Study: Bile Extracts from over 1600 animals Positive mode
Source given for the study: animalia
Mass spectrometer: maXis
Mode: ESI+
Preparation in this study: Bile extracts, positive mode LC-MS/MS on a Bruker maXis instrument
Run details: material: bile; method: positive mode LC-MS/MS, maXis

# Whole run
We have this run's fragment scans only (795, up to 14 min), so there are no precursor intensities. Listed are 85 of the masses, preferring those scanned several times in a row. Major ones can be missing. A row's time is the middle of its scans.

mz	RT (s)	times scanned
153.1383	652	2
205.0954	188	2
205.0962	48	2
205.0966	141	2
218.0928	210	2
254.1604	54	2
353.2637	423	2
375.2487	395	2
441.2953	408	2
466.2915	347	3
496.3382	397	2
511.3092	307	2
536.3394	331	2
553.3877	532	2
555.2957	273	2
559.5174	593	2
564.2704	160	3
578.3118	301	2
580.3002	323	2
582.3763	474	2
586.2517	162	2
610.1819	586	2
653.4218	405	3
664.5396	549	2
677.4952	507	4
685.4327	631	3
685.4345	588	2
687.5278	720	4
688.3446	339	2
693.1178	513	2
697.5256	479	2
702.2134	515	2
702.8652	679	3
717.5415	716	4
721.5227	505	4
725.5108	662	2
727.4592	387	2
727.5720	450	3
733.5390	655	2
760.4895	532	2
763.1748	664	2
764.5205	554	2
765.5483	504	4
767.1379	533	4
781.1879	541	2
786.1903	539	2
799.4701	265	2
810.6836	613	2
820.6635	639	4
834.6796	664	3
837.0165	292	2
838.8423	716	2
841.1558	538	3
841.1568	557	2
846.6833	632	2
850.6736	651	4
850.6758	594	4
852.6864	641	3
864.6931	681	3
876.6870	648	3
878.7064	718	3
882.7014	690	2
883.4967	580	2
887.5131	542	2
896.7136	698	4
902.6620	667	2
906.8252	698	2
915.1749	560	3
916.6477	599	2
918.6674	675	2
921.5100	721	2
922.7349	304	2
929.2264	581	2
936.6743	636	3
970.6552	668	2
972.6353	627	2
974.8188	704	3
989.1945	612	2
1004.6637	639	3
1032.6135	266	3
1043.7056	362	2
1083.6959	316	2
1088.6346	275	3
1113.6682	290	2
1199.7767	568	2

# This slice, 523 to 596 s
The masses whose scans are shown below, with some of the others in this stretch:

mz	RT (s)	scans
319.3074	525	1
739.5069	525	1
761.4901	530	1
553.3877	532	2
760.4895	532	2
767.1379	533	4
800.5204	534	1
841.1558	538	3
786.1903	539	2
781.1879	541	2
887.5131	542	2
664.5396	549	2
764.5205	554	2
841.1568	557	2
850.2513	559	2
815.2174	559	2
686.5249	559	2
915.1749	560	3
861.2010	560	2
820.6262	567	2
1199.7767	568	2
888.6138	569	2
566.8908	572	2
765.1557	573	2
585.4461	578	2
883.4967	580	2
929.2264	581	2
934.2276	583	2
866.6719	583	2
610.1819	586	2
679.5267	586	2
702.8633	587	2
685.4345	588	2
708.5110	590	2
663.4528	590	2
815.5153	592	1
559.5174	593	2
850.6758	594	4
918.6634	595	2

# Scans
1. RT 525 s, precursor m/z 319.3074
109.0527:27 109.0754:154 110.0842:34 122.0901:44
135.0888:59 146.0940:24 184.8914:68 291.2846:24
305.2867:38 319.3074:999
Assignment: Ion formula probably C21H39N2+. A better scan would help confirm this.

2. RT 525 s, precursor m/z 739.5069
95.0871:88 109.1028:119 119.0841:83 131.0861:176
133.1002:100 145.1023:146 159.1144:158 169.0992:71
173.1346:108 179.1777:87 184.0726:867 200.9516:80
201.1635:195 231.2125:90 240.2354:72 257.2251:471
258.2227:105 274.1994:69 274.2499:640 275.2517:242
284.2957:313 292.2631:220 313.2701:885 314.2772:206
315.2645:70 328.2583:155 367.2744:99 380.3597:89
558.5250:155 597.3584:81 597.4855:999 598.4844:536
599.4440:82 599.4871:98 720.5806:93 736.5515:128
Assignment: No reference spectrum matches. Formula: undetermined. Neutral losses: C2H8NO4P to 598.4844. Low-mass fragments fit 133.1002 C10H13+, 131.0861 C10H11+.

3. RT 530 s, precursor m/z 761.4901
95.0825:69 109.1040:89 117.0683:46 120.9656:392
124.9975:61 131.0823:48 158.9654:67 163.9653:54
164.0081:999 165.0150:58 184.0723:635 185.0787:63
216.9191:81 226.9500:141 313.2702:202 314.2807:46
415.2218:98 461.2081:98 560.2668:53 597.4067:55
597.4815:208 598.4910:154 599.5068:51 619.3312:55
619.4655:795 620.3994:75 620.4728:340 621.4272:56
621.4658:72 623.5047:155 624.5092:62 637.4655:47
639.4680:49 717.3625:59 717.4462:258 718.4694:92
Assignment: Ion formula probably C43H71NO8P+. What was isolated is the M+1 isotope of that ion.

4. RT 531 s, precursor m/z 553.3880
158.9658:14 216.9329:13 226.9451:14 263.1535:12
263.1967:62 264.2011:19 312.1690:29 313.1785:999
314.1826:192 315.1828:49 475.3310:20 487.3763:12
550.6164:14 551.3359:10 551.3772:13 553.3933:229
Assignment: C30H58NaO5S+; most likely C30H58O5S as [M+Na]+. No structure assigned.
Ranked candidates for C30H58O5S [M+Na]+: 37% Didodecyl 3,3'-sulphinylbispropionate, CCCCCCCCCCCCOC(=O)CC[S+]([O-])CCC(=O)OCCCCCCCCCCCC; 63% not listed
Peak formulas, by exact mass: 263.1967: C15H28NaO2+; 313.1785: C15H30NaO3S+; 553.3933: C30H58NaO5S+ (precursor)

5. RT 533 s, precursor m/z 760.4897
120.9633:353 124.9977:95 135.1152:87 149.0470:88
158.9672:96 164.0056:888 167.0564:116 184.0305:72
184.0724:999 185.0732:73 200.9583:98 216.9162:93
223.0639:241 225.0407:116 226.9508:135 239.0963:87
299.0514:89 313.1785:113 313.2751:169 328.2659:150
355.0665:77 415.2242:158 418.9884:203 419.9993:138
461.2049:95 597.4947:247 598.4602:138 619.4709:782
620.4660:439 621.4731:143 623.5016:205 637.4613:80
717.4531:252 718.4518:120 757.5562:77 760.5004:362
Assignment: Ion formula probably C43H71NO8P+.
Peak formulas, by exact mass: 135.1152: C10H15+; 158.9672: CH4O7P+; 167.0564: C8H9NO3+•; 184.0724: C5H15NO4P+; 225.0407: C13H7NO3+•; 461.2049: C25H34O6P+; 619.4709: C41H63O4+; 623.5016: C41H67O4+; 718.4518: C41H67O8P+•

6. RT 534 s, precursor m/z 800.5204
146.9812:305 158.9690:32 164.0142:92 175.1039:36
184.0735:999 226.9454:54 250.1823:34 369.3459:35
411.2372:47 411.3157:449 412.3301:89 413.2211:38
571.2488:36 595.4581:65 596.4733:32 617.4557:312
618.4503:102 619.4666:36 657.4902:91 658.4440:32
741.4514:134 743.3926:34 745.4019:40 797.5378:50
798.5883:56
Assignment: Ion formula probably C46H75NO8P+.
Peak formulas, by exact mass: 657.4902: C44H65O4+; 741.4514: C43H66O8P+

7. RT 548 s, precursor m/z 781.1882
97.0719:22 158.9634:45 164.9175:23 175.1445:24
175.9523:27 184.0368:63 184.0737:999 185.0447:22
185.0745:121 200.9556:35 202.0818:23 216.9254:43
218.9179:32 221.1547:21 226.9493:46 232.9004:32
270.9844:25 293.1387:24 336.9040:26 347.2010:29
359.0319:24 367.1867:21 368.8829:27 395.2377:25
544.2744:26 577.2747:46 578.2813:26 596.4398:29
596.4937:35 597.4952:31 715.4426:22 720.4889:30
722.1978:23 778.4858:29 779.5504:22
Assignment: Likely siloxane background ion. A better scan would help confirm this.

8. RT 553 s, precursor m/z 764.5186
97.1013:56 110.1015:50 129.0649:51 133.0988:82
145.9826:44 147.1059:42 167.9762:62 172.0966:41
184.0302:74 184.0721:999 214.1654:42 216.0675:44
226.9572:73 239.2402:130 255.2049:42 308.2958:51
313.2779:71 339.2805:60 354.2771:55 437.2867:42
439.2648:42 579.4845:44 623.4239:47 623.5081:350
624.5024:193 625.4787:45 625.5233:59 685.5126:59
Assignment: Ion formula C43H75NO8P+; adduct and structure open. Likely class: Glycerophospholipids.
Peak formulas, by exact mass: 97.1013: C7H13+; 172.0966: C8H14NO3+; 184.0721: C5H15NO4P+; 308.2958: C20H38NO+

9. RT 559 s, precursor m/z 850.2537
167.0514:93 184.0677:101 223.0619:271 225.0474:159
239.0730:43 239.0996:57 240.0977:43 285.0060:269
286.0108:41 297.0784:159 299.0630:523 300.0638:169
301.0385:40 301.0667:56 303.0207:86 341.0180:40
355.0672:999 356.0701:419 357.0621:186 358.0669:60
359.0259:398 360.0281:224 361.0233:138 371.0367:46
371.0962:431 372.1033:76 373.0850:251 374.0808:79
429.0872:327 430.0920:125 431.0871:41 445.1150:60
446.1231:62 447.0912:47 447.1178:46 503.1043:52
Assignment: Likely siloxane background ion.

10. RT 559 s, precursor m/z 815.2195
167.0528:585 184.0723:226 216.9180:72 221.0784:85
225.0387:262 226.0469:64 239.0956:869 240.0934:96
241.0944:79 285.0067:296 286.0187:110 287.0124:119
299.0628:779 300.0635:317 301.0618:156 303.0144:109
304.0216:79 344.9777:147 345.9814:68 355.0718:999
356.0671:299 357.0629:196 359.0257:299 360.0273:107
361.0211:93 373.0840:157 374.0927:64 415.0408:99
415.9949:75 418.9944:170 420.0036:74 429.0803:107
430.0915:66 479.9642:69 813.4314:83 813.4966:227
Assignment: Likely siloxane background ion.

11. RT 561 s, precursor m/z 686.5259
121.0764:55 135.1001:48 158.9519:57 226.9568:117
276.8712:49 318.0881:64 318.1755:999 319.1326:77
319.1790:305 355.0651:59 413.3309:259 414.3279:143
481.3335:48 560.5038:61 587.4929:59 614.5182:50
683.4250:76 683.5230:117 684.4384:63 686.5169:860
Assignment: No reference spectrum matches. Candidate ion formulas, none certain: C42H73NO4P+, score 0.09.

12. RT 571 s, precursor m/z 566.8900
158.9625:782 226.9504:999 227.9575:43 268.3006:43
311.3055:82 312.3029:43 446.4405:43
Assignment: Likely salt cluster ion.

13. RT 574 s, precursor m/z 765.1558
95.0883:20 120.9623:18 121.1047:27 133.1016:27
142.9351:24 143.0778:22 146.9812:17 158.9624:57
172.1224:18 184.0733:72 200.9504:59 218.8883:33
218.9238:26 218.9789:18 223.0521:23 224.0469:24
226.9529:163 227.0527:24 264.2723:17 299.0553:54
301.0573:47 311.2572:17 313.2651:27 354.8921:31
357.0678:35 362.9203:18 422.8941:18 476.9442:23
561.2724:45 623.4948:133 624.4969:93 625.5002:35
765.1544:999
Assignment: Likely siloxane background ion. A better scan would help confirm this.

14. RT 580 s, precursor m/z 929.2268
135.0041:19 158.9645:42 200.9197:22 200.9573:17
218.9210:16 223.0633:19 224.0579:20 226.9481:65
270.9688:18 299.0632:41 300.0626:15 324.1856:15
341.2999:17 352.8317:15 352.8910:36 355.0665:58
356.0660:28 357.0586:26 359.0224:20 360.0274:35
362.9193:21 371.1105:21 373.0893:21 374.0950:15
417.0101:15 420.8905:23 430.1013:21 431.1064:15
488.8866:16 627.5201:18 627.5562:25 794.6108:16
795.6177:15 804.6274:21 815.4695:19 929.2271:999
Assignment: Likely siloxane background ion. A better scan would help confirm this.

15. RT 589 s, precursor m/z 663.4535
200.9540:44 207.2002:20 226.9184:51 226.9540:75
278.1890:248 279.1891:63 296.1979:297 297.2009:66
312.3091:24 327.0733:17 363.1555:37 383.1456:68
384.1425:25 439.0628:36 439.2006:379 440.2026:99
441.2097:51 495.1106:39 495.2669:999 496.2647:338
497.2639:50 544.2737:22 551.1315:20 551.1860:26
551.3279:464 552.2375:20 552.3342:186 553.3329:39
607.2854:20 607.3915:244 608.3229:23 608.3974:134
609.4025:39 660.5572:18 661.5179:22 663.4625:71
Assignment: Formula C42H63O4P, ion [M+H]+. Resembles Tris(2,4-di-tert-butylphenyl)phosphate (c1cc(OP(=O)(Oc2ccc(C(C)(C)C)cc2C(C)(C)C)Oc2ccc(C(C)(C)C)cc2C(C)(C)C)c(C(C)(C)C)cc1C(C)(C)C) but not peak for peak; possibly an isomer. Class: Organic phosphoric acids and derivatives.
Peak formulas, by exact mass: 439.2006: C26H32O4P+; 495.2669: C30H40O4P+; 551.3279: C34H48O4P+; 607.3915: C38H56O4P+; 608.3974: C38H57O4P+•

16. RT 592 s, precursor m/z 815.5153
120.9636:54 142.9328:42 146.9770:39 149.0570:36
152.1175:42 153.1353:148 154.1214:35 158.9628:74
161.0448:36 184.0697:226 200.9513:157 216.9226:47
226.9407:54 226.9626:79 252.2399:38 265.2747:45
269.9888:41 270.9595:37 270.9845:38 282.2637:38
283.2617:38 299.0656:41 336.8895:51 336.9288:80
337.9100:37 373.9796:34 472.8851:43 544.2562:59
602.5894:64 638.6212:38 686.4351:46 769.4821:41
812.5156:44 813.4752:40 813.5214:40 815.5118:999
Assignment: A weak lead: PS 36:5;O, C42H72NO11P, [M+NH4]+.

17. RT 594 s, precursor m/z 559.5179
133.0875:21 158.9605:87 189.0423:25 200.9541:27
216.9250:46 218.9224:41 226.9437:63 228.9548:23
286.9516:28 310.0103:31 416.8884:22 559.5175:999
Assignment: Likely inorganic or metal-containing ion. A better scan would help confirm this.

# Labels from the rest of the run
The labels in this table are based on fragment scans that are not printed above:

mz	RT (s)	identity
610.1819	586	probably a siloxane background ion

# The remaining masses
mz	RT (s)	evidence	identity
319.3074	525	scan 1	tentatively C21H39N2+
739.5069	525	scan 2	unknown
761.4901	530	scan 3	perhaps an isotope peak of C43H71NO8P+
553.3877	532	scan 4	probably C30H58O5S [M+Na]+
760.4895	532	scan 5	tentatively C43H71NO8P+
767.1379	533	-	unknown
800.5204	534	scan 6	tentatively C46H75NO8P+
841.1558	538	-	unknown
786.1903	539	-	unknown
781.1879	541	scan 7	probably a siloxane background ion
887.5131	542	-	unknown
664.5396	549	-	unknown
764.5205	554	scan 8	C43H75NO8P+
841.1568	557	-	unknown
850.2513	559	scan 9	probably a siloxane background ion
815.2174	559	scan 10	probably a siloxane background ion
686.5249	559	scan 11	unknown
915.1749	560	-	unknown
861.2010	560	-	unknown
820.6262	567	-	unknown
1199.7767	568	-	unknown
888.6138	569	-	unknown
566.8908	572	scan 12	probably a salt cluster ion
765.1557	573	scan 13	probably a siloxane background ion
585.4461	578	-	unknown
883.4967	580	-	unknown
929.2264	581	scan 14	probably a siloxane background ion
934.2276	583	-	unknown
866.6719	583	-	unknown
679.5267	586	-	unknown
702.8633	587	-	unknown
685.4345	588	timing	probably [M+Na]+ of the molecule that gives 663.4528 (tentatively Tris(2,4-di-tert-butylphenyl)phosphate or an isomer), usually a lab contaminant
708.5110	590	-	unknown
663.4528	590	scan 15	tentatively Tris(2,4-di-tert-butylphenyl)phosphate or an isomer, C42H63O4P [M+H]+, usually a lab contaminant
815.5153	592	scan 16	tentatively PS 36:5;O, C42H72NO11P [M+NH4]+
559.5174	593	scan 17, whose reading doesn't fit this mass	unknown
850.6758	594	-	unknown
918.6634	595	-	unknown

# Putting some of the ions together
- At 590 s, 2 masses probably come from one molecule, tentatively Tris(2,4-di-tert-butylphenyl)phosphate or an isomer (C42H63O4P), usually a lab contaminant: 663.4528 [M+H]+ and 685.4345 [M+Na]+.